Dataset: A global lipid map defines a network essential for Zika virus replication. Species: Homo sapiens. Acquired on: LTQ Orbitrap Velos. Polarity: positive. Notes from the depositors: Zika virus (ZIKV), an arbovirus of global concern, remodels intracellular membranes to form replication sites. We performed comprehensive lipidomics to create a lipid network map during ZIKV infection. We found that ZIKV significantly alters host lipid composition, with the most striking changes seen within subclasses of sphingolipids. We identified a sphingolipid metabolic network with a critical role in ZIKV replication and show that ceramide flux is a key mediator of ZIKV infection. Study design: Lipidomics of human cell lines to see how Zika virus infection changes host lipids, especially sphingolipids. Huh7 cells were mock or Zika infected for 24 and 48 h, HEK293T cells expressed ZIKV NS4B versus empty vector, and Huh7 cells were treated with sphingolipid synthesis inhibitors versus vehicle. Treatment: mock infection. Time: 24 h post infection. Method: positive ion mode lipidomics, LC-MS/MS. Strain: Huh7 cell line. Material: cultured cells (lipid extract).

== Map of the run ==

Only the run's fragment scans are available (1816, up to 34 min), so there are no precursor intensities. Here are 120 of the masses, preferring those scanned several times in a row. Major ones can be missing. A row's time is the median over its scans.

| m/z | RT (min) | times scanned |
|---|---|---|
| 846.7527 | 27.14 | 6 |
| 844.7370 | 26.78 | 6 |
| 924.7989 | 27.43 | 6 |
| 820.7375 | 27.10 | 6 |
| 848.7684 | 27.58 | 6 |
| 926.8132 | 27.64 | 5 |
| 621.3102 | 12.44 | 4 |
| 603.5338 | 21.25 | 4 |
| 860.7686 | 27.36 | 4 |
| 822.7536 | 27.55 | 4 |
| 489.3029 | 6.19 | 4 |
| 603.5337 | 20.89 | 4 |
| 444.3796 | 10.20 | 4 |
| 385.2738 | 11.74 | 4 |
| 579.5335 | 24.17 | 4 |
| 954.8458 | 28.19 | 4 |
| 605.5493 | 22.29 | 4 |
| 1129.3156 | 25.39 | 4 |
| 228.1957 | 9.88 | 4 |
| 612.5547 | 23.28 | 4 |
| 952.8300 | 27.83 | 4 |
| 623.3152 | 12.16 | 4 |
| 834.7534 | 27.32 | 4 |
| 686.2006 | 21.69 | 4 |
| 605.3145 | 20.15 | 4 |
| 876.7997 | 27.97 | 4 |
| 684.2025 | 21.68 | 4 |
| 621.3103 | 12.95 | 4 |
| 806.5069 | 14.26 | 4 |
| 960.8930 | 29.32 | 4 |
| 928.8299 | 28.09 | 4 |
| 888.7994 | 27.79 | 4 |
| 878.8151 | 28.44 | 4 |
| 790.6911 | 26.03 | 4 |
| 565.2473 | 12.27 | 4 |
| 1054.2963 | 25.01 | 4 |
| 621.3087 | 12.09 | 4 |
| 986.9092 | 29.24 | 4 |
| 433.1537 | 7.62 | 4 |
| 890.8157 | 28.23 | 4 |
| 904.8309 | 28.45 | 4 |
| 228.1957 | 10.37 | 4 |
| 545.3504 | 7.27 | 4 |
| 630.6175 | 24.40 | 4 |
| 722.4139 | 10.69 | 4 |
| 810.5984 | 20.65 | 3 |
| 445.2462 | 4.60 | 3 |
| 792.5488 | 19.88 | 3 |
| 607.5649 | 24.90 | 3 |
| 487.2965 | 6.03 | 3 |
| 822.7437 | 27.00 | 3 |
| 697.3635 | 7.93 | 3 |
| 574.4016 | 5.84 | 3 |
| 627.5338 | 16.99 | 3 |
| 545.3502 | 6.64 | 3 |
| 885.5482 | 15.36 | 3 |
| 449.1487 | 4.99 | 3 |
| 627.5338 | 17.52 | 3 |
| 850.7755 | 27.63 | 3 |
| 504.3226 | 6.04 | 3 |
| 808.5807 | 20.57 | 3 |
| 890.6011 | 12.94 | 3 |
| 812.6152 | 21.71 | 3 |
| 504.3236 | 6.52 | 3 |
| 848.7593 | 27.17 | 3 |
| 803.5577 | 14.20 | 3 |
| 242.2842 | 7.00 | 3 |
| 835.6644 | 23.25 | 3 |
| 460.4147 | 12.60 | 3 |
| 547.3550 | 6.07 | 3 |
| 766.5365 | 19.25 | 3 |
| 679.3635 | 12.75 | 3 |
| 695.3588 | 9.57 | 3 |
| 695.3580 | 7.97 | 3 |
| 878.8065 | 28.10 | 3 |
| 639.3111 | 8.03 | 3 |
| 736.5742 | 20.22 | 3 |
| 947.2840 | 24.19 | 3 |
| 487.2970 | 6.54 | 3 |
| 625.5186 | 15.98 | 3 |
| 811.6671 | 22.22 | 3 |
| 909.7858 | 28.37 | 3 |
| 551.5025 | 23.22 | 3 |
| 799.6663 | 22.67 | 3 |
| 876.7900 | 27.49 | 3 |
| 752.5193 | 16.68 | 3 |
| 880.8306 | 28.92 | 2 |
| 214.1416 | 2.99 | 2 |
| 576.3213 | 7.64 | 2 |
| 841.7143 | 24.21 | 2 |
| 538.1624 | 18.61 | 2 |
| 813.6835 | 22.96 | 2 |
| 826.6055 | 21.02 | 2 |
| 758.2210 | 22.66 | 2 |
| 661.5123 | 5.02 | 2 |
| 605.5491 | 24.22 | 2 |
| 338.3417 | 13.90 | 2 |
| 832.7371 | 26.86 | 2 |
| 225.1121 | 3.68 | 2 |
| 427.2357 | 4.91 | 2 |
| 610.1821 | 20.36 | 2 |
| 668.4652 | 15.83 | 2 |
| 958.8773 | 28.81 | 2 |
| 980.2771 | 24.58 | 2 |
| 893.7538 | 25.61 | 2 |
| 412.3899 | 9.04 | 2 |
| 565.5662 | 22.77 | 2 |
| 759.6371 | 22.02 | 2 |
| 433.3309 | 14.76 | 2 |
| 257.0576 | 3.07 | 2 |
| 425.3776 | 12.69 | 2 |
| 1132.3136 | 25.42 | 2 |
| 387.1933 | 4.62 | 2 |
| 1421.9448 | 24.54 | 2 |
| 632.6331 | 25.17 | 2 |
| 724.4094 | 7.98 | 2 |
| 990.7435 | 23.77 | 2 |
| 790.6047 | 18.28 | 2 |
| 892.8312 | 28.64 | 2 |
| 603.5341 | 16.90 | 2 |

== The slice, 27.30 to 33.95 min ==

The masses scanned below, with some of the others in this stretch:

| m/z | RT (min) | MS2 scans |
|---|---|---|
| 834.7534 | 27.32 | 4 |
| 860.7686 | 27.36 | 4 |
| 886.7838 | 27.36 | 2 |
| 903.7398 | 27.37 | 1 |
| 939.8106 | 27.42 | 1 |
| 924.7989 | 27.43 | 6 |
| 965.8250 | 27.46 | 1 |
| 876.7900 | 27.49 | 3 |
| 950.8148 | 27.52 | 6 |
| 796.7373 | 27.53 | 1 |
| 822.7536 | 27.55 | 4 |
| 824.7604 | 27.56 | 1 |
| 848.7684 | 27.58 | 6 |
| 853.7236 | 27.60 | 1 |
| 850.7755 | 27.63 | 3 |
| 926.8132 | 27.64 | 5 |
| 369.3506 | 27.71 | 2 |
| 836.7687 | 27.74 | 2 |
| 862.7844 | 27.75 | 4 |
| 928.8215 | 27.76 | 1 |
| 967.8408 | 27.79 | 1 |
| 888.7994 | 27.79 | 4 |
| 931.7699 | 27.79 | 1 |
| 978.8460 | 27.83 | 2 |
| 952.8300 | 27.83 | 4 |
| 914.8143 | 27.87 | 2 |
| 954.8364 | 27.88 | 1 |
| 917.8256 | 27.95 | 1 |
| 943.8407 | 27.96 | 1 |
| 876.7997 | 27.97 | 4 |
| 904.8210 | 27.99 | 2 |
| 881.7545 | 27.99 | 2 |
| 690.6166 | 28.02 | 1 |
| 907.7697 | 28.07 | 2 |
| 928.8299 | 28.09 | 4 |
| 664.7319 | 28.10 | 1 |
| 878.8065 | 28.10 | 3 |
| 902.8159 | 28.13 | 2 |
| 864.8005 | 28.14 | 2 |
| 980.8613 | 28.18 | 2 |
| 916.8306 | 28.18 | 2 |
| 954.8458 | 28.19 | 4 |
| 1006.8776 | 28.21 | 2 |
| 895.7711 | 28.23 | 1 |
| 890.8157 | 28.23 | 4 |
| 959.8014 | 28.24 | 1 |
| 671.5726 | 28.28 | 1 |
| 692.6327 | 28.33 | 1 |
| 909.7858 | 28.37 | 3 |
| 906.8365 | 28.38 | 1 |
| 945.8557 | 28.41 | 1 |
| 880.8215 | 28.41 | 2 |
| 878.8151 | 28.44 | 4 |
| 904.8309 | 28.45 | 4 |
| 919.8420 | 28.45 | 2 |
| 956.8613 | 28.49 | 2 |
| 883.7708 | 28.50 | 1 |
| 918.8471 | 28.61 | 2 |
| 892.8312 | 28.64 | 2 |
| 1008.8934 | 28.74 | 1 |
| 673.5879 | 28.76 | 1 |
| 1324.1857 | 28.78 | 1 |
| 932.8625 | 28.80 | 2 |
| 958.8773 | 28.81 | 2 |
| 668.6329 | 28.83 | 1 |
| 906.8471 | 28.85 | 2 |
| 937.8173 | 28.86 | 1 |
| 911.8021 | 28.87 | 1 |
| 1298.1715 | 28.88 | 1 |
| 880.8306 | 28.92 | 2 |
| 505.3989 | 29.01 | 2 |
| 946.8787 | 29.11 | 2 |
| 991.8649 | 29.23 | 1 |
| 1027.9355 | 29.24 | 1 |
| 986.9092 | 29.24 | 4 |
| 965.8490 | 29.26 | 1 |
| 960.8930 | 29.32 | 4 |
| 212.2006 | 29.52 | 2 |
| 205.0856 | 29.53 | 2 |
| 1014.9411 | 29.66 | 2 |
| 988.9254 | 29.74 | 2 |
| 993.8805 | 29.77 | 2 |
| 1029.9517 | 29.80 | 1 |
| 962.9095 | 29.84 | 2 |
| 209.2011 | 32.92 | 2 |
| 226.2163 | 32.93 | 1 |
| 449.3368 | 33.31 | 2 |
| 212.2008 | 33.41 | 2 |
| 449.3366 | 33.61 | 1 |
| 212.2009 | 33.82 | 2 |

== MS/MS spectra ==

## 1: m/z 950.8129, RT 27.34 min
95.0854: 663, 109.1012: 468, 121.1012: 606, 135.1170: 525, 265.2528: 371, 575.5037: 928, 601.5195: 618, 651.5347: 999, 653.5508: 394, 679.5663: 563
triacylglycerol; TG 58:7; C61H104O6; [M+NH4]+. Sum composition; the individual chains are not resolved.
Peak assignments: 95.0854 = C7H11+; 109.1012 = C8H13+; 121.1012 = C9H13+; 135.1170 = C10H15+; 265.2528 = C18H33O+; 575.5037 = C37H67O4+; 601.5195 = C39H69O4+; 651.5347 = C43H71O4+; 653.5508 = C43H73O4+; 679.5663 = C45H75O4+

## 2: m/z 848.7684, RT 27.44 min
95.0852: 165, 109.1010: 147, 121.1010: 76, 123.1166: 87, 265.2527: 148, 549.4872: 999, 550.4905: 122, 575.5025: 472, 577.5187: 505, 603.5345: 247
Level 3: TG 50:2 | C53H98O6 | [M+NH4]+.
Peak assignments: 95.0852 = C7H11+; 109.1010 = C8H13+; 121.1010 = C9H13+; 123.1166 = C9H15+; 265.2527 = C18H33O+; 549.4872 = C35H65O4+; 575.5025 = C37H67O4+; 577.5187 = C37H69O4+; 603.5345 = C39H71O4+

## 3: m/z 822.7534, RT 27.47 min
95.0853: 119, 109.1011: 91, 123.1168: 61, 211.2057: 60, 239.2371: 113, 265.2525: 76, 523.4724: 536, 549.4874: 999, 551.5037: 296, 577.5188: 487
[M+NH4]+ of TG 48:1, C51H96O6 (rule-based lipid annotation).
Peak assignments: 95.0853 = C7H11+; 109.1011 = C8H13+; 123.1168 = C9H15+; 211.2057 = C14H27O+; 239.2371 = C16H31O+; 265.2525 = C18H33O+; 523.4724 = C33H63O4+; 549.4874 = C35H65O4+; 551.5037 = C35H67O4+; 577.5188 = C37H69O4+

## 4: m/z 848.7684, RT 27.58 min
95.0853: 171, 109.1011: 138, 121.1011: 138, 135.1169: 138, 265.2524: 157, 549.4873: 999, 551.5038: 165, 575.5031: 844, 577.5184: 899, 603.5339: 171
Level 3: TG 50:2 | C53H98O6 | [M+NH4]+.
Peak assignments: 95.0853 = C7H11+; 109.1011 = C8H13+; 121.1011 = C9H13+; 135.1169 = C10H15+; 265.2524 = C18H33O+; 549.4873 = C35H65O4+; 551.5038 = C35H67O4+; 575.5031 = C37H67O4+; 577.5184 = C37H69O4+; 603.5339 = C39H71O4+

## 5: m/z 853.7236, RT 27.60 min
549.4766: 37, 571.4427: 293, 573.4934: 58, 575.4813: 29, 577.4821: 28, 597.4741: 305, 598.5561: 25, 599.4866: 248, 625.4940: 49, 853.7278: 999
Elutes with scan 2, and together they fit one molecule, C53H98O6, as [M+NH4]+ there and [M+Na]+ here. So this ion is probably C53H98NaO6+.

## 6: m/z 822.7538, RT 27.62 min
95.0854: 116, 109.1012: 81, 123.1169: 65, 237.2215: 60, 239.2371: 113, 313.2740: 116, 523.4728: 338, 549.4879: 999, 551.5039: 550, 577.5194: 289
triacylglycerol; TG 48:1; C51H96O6; [M+NH4]+.
Peak assignments: 95.0854 = C7H11+; 109.1012 = C8H13+; 123.1169 = C9H15+; 237.2215 = C16H29O+; 239.2371 = C16H31O+; 313.2740 = C19H37O3+; 523.4728 = C33H63O4+; 549.4879 = C35H65O4+; 551.5039 = C35H67O4+; 577.5194 = C37H69O4+

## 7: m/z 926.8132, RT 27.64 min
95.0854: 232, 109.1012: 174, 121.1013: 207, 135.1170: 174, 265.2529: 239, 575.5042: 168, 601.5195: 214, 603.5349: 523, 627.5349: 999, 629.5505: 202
[M+NH4]+ of TG 56:5, C59H104O6 (rule-based lipid annotation).
Peak assignments: 95.0854 = C7H11+; 109.1012 = C8H13+; 121.1013 = C9H13+; 135.1170 = C10H15+; 265.2529 = C18H33O+; 575.5042 = C37H67O4+; 601.5195 = C39H69O4+; 603.5349 = C39H71O4+; 627.5349 = C41H71O4+; 629.5505 = C41H73O4+

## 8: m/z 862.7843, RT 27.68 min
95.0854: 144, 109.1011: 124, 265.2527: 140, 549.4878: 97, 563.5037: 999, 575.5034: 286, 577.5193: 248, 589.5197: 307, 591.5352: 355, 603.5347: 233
Level 3: TG 51:2 | C54H100O6 | [M+NH4]+.
Peak assignments: 95.0854 = C7H11+; 109.1011 = C8H13+; 265.2527 = C18H33O+; 549.4878 = C35H65O4+; 563.5037 = C36H67O4+; 575.5034 = C37H67O4+; 577.5193 = C37H69O4+; 589.5197 = C38H69O4+; 591.5352 = C38H71O4+; 603.5347 = C39H71O4+

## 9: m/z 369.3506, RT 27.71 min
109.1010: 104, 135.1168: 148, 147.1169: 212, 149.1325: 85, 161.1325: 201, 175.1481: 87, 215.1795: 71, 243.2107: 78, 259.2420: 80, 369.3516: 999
Ion formula C27H45+; adduct and structure open. (p = 1.00). Likely class: Steroids and steroid derivatives.
Peak assignments: 109.1010 = C8H13+; 135.1168 = C10H15+; 147.1169 = C11H15+; 149.1325 = C11H17+; 161.1325 = C12H17+; 175.1481 = C13H19+; 215.1795 = C16H23+; 243.2107 = C18H27+; 259.2420 = C19H31+; 369.3516 = C27H45+ (precursor)

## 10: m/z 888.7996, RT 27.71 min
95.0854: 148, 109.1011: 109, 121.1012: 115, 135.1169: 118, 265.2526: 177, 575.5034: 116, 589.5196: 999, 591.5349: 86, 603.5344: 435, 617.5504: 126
[M+NH4]+ of TG 53:3, C56H102O6 (rule-based lipid annotation).
Peak assignments: 95.0854 = C7H11+; 109.1011 = C8H13+; 121.1012 = C9H13+; 135.1169 = C10H15+; 265.2526 = C18H33O+; 575.5034 = C37H67O4+; 589.5196 = C38H69O4+; 591.5349 = C38H71O4+; 603.5344 = C39H71O4+; 617.5504 = C40H73O4+

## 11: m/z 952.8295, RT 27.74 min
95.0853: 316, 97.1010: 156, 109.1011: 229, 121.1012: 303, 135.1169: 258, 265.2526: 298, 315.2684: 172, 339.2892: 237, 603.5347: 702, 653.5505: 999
Lipid: TG 58:6 (C61H106O6, [M+NH4]+).
Peak assignments: 95.0853 = C7H11+; 97.1010 = C7H13+; 109.1011 = C8H13+; 121.1012 = C9H13+; 135.1169 = C10H15+; 265.2526 = C18H33O+; 315.2684 = C22H35O+; 339.2892 = C21H39O3+; 603.5347 = C39H71O4+; 653.5505 = C43H73O4+

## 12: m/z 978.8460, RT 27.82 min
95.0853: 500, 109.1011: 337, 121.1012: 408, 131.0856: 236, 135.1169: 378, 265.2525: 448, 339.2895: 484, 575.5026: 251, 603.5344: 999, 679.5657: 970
Level 3: TG 60:7 | C63H108O6 | [M+NH4]+.
Peak assignments: 95.0853 = C7H11+; 109.1011 = C8H13+; 121.1012 = C9H13+; 131.0856 = C10H11+; 135.1169 = C10H15+; 265.2525 = C18H33O+; 339.2895 = C21H39O3+; 575.5026 = C37H67O4+; 603.5344 = C39H71O4+; 679.5657 = C45H75O4+

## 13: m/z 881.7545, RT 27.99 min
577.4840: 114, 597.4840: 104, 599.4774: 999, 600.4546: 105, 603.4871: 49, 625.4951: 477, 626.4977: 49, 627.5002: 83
Ion formula C55H102NaO6+; adduct and structure open. A better scan would help confirm this.

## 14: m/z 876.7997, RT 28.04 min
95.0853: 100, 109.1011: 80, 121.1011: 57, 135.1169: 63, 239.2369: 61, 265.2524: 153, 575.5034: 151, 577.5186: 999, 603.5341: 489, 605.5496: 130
[M+NH4]+ of TG 52:2, C55H102O6 (rule-based lipid annotation).
Peak assignments: 95.0853 = C7H11+; 109.1011 = C8H13+; 121.1011 = C9H13+; 135.1169 = C10H15+; 239.2369 = C16H31O+; 265.2524 = C18H33O+; 575.5034 = C37H67O4+; 577.5186 = C37H69O4+; 603.5341 = C39H71O4+; 605.5496 = C39H73O4+

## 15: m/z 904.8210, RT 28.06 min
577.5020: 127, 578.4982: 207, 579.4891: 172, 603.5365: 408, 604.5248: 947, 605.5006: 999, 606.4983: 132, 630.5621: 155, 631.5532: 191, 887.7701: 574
Best ion formula, uncertain: C57H108NO6+. The selected precursor is its M+2 isotope peak.

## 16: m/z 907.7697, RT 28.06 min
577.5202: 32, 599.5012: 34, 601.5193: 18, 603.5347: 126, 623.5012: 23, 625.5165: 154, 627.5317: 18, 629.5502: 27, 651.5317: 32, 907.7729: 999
Best ion formula, uncertain: C57H104NaO6+.
Peak assignments: 577.5202 = C37H69O4+; 601.5193 = C39H69O4+; 623.5012 = C39H68NaO4+; 651.5317 = C41H72NaO4+; 907.7729 = C57H104NaO6+ (precursor)

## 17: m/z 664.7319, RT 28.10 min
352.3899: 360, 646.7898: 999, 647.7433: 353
Likely inorganic or metal-containing ion. A better scan would help confirm this. (p = 0.78)

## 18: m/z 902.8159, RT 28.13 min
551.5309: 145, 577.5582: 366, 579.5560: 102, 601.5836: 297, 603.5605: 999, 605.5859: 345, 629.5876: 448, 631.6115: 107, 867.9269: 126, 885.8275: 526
Ion formula C57H108NO6+; adduct and structure open. (p = 0.95). Likely class: Glycerolipids.
Peak assignments: 603.5605 = C39H73NO3+•; 605.5859 = C40H77O3+; 629.5876 = C42H77O3+

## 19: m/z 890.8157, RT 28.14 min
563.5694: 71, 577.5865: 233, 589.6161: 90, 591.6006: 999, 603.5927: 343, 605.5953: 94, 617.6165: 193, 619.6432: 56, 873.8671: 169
Ion formula C56H108NO6+; adduct and structure open. A better scan would help confirm this.

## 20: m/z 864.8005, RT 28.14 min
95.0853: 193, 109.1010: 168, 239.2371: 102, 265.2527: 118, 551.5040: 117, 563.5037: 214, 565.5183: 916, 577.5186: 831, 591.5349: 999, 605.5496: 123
Lipid: TG 51:1 (C54H102O6, [M+NH4]+). Only the total of carbons and double bonds is known.
Peak assignments: 95.0853 = C7H11+; 109.1010 = C8H13+; 239.2371 = C16H31O+; 265.2527 = C18H33O+; 551.5040 = C35H67O4+; 563.5037 = C36H67O4+; 565.5183 = C36H69O4+; 577.5186 = C37H69O4+; 591.5349 = C38H71O4+; 605.5496 = C39H73O4+

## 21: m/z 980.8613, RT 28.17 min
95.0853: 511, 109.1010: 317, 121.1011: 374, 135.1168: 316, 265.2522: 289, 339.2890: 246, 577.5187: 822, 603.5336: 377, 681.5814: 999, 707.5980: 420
[M+NH4]+ of TG 60:6, C63H110O6 (rule-based lipid annotation).
Peak assignments: 95.0853 = C7H11+; 109.1010 = C8H13+; 121.1011 = C9H13+; 135.1168 = C10H15+; 265.2522 = C18H33O+; 339.2890 = C21H39O3+; 577.5187 = C37H69O4+; 603.5336 = C39H71O4+; 681.5814 = C45H77O4+; 707.5980 = C47H79O4+

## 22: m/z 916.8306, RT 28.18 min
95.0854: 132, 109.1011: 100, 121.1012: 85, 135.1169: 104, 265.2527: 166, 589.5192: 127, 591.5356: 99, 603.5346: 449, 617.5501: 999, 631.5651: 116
[M+NH4]+ of TG 55:3, C58H106O6 (rule-based lipid annotation).
Peak assignments: 95.0854 = C7H11+; 109.1011 = C8H13+; 121.1012 = C9H13+; 135.1169 = C10H15+; 265.2527 = C18H33O+; 589.5192 = C38H69O4+; 591.5356 = C38H71O4+; 603.5346 = C39H71O4+; 617.5501 = C40H73O4+; 631.5651 = C41H75O4+

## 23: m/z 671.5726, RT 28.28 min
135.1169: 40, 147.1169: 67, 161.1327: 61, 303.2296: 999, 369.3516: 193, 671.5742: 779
[M+Na]+ of CE 18:2, C45H76O2. (p = 1.00).
Peak assignments: 135.1169 = C10H15+; 147.1169 = C11H15+; 161.1327 = C12H17+; 303.2296 = C18H32NaO2+; 369.3516 = C27H45+; 671.5742 = C45H76NaO2+ (precursor)

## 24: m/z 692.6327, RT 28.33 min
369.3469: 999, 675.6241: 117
Best ion formula, uncertain: C47H82NO2+. Much of the strong signal is not assigned to this ion.

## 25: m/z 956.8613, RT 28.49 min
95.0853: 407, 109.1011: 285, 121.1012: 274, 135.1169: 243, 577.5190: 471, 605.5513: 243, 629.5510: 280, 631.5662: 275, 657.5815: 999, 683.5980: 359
triacylglycerol; TG 58:4; C61H110O6; [M+NH4]+.
Peak assignments: 95.0853 = C7H11+; 109.1011 = C8H13+; 121.1012 = C9H13+; 135.1169 = C10H15+; 577.5190 = C37H69O4+; 605.5513 = C39H73O4+; 629.5510 = C41H73O4+; 631.5662 = C41H75O4+; 657.5815 = C43H77O4+; 683.5980 = C45H79O4+

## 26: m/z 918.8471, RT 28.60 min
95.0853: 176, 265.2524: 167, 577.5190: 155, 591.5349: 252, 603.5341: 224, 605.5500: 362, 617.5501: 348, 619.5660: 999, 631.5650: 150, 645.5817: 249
Level 3: TG 55:2 | C58H108O6 | [M+NH4]+.
Peak assignments: 95.0853 = C7H11+; 265.2524 = C18H33O+; 577.5190 = C37H69O4+; 591.5349 = C38H71O4+; 603.5341 = C39H71O4+; 605.5500 = C39H73O4+; 617.5501 = C40H73O4+; 619.5660 = C40H75O4+; 631.5650 = C41H75O4+; 645.5817 = C42H77O4+

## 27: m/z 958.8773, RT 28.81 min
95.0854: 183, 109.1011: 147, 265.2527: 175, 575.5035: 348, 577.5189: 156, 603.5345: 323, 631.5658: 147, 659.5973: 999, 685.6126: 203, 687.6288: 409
Lipid: TG 58:3 (C61H112O6, [M+NH4]+). Only the total of carbons and double bonds is known.
Peak assignments: 95.0854 = C7H11+; 109.1011 = C8H13+; 265.2527 = C18H33O+; 575.5035 = C37H67O4+; 577.5189 = C37H69O4+; 603.5345 = C39H71O4+; 631.5658 = C41H75O4+; 659.5973 = C43H79O4+; 685.6126 = C45H81O4+; 687.6288 = C45H83O4+

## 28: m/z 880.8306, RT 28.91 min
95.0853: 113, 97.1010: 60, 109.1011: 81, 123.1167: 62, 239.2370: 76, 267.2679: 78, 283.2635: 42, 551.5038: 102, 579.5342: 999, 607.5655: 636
Lipid: TG 52:0 (C55H106O6, [M+NH4]+). Sum composition; the individual chains are not resolved.
Peak assignments: 95.0853 = C7H11+; 97.1010 = C7H13+; 109.1011 = C8H13+; 123.1167 = C9H15+; 239.2370 = C16H31O+; 267.2679 = C18H35O+; 283.2635 = C18H35O2+; 551.5038 = C35H67O4+; 579.5342 = C37H71O4+; 607.5655 = C39H75O4+

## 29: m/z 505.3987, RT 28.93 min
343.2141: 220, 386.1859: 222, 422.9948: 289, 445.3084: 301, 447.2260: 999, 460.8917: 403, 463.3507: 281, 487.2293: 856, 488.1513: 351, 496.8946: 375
Best ion formula, uncertain: C30H53N2O4+. A better scan would help confirm this. Much of the strong signal is not assigned to this ion.

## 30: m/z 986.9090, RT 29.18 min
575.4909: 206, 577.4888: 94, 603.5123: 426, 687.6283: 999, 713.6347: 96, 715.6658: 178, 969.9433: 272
Ion formula C63H120NO6+; adduct and structure open. (p = 1.00). Likely class: Glycerolipids.
Peak assignments: 575.4909 = C36H65NO4+•; 687.6283 = C45H83O4+

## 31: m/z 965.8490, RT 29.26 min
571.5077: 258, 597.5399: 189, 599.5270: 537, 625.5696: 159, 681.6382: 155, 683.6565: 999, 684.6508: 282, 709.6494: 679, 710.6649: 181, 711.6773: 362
Best ion formula, uncertain: C63H113O6+. This ion alone may not settle the call. (p = 0.71).
Peak assignments: 571.5077 = C38H67O3+; 599.5270 = C36H71O6+; 681.6382 = C43H85O5+; 683.6565 = C43H87O5+; 709.6494 = C48H85O3+

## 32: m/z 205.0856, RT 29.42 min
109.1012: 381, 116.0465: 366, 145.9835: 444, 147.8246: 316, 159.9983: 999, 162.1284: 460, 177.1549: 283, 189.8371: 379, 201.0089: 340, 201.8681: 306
Best ion formula, uncertain: C12H13O3+.

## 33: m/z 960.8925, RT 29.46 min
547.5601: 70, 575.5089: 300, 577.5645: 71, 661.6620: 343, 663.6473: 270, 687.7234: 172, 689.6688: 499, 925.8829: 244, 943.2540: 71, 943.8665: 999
Ion formula C61H118NO6+; adduct and structure open. (p = 1.00). Likely class: Glycerolipids.
Peak assignments: 925.8829 = C61H115NO4+•; 943.8665 = C61H115O6+ (loss of NH3)

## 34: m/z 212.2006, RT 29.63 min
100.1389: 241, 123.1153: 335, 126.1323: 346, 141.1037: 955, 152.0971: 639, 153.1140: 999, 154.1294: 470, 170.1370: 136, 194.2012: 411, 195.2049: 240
Best ion formula, uncertain: C13H26NO+. Much of the strong signal is not assigned to this ion.

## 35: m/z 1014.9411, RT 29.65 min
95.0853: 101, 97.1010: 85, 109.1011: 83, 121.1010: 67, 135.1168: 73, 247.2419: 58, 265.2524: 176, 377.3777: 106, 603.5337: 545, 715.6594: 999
triacylglycerol; TG 62:3; C65H120O6; [M+NH4]+.
Peak assignments: 95.0853 = C7H11+; 97.1010 = C7H13+; 109.1011 = C8H13+; 121.1010 = C9H13+; 135.1168 = C10H15+; 247.2419 = C18H31+; 265.2524 = C18H33O+; 377.3777 = C26H49O+; 603.5337 = C39H71O4+; 715.6594 = C47H87O4+

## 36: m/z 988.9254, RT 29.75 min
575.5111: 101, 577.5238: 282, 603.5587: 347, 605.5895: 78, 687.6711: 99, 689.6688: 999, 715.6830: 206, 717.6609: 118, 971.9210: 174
Ion formula C63H122NO6+; adduct and structure open. (p = 0.98). Likely class: Glycerolipids. A better scan would help confirm this.
Peak assignments: 603.5587 = C39H73NO3+•; 717.6609 = C46H87NO4+•; 971.9210 = C63H121NO5+•

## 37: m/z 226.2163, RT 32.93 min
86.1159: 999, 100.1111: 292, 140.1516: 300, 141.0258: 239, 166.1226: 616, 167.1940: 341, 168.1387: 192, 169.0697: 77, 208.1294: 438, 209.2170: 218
Best ion formula, uncertain: C14H28NO+. A better scan would help confirm this. Much of the strong signal is not assigned to this ion.

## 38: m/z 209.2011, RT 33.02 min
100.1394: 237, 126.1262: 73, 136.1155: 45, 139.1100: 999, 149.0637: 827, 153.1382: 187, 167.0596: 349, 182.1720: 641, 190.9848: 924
Mass differences fit C4H8 to 153.1382. Fragments with one fitting formula: 153.1382 C9H17N2+.

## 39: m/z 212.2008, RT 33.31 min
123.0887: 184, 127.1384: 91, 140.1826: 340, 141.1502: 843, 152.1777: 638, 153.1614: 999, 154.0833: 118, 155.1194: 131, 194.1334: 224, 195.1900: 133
Best ion formula, uncertain: C13H26NO+. A better scan would help confirm this. Much of the strong signal is not assigned to this ion.

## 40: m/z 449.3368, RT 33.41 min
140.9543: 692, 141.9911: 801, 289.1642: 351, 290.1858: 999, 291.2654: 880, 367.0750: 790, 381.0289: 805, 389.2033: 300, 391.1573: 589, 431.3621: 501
Best ion formula, uncertain: C26H45N2O4+. A better scan would help confirm this. Much of the strong signal is not assigned to this ion.

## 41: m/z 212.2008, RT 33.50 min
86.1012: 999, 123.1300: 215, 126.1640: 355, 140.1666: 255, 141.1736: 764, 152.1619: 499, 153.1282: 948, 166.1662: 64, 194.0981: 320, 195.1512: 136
Best ion formula, uncertain: C13H26NO+. A better scan would help confirm this. Much of the strong signal is not assigned to this ion.

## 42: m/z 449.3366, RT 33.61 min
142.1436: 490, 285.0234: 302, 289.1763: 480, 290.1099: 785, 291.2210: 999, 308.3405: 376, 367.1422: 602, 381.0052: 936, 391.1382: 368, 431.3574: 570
Best ion formula, uncertain: C26H45N2O4+. A better scan would help confirm this. Much of the strong signal is not assigned to this ion.

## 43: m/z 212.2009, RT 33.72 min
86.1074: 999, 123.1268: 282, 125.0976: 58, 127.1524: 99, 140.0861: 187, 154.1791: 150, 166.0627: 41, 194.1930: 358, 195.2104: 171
Best ion formula, uncertain: C13H26NO+. A better scan would help confirm this. Much of the strong signal is not assigned to this ion.

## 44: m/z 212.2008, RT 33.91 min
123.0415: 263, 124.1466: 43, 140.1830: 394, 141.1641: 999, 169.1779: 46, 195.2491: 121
Ion formula C13H26NO+; adduct and structure open. (p = 0.96).
Peak assignments: 141.1641 = C10H21+ (loss of C3H5NO)

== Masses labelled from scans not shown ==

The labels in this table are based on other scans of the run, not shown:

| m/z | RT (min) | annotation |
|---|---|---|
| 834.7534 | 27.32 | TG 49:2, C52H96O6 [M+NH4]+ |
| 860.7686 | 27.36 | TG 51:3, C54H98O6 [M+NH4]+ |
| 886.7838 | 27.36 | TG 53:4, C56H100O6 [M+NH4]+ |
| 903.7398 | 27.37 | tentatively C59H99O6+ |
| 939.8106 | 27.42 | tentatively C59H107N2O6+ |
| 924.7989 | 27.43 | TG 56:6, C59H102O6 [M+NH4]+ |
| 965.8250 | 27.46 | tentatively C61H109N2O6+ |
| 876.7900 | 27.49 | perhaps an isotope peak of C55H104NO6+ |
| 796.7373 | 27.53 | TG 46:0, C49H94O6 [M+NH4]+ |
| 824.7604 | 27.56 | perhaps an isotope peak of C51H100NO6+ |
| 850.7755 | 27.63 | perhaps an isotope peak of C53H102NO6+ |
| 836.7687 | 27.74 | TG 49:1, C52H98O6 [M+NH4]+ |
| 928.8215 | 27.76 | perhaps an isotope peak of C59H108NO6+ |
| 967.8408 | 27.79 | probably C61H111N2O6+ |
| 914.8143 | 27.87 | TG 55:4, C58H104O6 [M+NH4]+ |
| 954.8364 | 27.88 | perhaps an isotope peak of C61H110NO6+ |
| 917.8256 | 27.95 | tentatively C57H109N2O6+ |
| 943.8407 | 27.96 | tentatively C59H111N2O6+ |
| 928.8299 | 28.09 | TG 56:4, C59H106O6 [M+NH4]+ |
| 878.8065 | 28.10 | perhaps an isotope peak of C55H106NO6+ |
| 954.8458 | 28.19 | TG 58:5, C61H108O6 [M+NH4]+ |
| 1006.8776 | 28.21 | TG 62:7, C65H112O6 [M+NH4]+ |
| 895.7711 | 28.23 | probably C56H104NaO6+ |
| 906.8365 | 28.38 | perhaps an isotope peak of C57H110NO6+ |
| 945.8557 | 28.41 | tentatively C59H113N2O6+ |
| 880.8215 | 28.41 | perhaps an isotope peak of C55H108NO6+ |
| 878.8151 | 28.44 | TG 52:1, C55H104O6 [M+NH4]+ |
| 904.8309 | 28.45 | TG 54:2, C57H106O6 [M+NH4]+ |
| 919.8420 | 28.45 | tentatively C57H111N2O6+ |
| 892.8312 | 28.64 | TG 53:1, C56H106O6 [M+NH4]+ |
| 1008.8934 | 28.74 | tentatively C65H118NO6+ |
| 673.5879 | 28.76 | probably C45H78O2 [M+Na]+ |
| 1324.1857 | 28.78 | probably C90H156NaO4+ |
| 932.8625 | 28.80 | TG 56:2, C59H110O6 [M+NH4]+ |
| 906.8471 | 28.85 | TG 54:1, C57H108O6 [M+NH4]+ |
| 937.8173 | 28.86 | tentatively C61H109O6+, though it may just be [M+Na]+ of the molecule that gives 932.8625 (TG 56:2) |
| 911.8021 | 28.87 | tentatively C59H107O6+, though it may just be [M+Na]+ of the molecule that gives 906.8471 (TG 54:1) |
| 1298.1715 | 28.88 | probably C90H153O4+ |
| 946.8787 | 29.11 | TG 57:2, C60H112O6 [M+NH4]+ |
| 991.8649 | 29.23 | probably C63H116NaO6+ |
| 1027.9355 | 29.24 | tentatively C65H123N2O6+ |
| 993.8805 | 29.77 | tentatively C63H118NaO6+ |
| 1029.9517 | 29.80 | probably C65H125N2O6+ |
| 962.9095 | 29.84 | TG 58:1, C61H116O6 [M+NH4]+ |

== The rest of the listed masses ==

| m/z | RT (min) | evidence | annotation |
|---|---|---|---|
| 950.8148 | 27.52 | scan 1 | TG 58:7, C61H104O6 [M+NH4]+ |
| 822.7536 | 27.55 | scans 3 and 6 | TG 48:1, C51H96O6 [M+NH4]+ |
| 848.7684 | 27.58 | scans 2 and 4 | TG 50:2, C53H98O6 [M+NH4]+ |
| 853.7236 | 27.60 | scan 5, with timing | probably [M+Na]+ of the molecule that gives 848.7684 (TG 50:2) |
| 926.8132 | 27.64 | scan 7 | TG 56:5, C59H104O6 [M+NH4]+ |
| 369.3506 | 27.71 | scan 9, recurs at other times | C27H45+ (perhaps background, or a peak's tail) |
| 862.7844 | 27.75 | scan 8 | TG 51:2, C54H100O6 [M+NH4]+ |
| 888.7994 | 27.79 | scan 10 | TG 53:3, C56H102O6 [M+NH4]+ |
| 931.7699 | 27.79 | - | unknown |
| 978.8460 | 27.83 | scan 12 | TG 60:7, C63H108O6 [M+NH4]+ |
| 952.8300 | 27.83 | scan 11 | TG 58:6, C61H106O6 [M+NH4]+ |
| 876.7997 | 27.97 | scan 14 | TG 52:2, C55H102O6 [M+NH4]+ |
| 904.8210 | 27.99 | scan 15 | perhaps an isotope peak of C57H108NO6+ |
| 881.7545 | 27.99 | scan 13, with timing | probably [M+Na]+ of the molecule that gives 876.7997 (TG 52:2) |
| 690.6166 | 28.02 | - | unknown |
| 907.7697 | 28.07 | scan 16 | tentatively C57H104NaO6+ |
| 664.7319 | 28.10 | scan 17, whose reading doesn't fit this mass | unknown |
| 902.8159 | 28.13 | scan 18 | C57H108NO6+ |
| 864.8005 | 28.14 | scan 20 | TG 51:1, C54H102O6 [M+NH4]+ |
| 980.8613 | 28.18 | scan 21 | TG 60:6, C63H110O6 [M+NH4]+ |
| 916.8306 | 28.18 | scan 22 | TG 55:3, C58H106O6 [M+NH4]+ |
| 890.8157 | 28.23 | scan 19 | probably C56H108NO6+ |
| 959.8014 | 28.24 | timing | probably [M+Na]+ of the molecule that gives 954.8458 (TG 58:5) |
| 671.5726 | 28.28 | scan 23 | CE 18:2, C45H76O2 [M+Na]+ |
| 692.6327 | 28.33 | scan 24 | tentatively C47H82NO2+ (the spectrum may be mixed) |
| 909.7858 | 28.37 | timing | probably [M+Na]+ of the molecule that gives 904.8309 (TG 54:2) |
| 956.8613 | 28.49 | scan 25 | TG 58:4, C61H110O6 [M+NH4]+ |
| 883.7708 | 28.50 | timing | probably [M+Na]+ of the molecule that gives 878.8151 (TG 52:1) |
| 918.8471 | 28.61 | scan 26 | TG 55:2, C58H108O6 [M+NH4]+ |
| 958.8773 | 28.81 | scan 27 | TG 58:3, C61H112O6 [M+NH4]+ |
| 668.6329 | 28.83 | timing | probably [M+NH4]+ of the molecule that gives 673.5879 (C45H78O2) |
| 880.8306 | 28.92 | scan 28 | TG 52:0, C55H106O6 [M+NH4]+ |
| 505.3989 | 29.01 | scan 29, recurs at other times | tentatively C30H53N2O4+ (the spectrum may be mixed) (perhaps background, or a peak's tail) |
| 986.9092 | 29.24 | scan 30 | C63H120NO6+ |
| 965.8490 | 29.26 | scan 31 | tentatively C63H113O6+ |
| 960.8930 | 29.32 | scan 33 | C61H118NO6+ |
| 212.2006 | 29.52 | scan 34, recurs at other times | tentatively C13H26NO+ (the spectrum may be mixed) (perhaps background, or a peak's tail) |
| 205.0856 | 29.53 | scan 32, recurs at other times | tentatively C12H13O3+ (perhaps background, or a peak's tail) |
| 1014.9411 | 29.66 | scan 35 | TG 62:3, C65H120O6 [M+NH4]+ |
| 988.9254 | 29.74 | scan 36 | probably C63H122NO6+ |
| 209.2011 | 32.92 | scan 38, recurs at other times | unknown (perhaps background, or a peak's tail) |
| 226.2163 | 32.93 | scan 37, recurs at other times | tentatively C14H28NO+ (the spectrum may be mixed) (perhaps background, or a peak's tail) |
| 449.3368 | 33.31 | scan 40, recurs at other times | tentatively C26H45N2O4+ (the spectrum may be mixed) (perhaps background, or a peak's tail) |
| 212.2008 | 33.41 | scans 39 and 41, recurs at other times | tentatively C13H26NO+ (the spectrum may be mixed) (perhaps background, or a peak's tail) |
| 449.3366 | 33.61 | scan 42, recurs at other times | tentatively C26H45N2O4+ (the spectrum may be mixed) (perhaps background, or a peak's tail) |
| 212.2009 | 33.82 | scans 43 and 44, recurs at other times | tentatively C13H26NO+ (the spectrum may be mixed) (perhaps background, or a peak's tail) |

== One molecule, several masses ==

- At 27.58 min, 2 masses probably come from one molecule, TG 50:2 (C53H98O6): 848.7684 [M+NH4]+ and 853.7236 [M+Na]+.
- At 27.97 min, 2 masses probably come from one molecule, TG 52:2 (C55H102O6): 876.7997 [M+NH4]+ and 881.7545 [M+Na]+.
- At 28.19 min, 2 masses probably come from one molecule, TG 58:5 (C61H108O6): 954.8458 [M+NH4]+ and 959.8014 [M+Na]+.
- At 28.44 min, 2 masses probably come from one molecule, TG 52:1 (C55H104O6): 878.8151 [M+NH4]+ and 883.7708 [M+Na]+.
- At 28.45 min, 2 masses probably come from one molecule, TG 54:2 (C57H106O6): 904.8309 [M+NH4]+ and 909.7858 [M+Na]+.
- At 28.76 min, 2 masses probably come from one molecule, C45H78O2: 673.5879 [M+Na]+ and 668.6329 [M+NH4]+.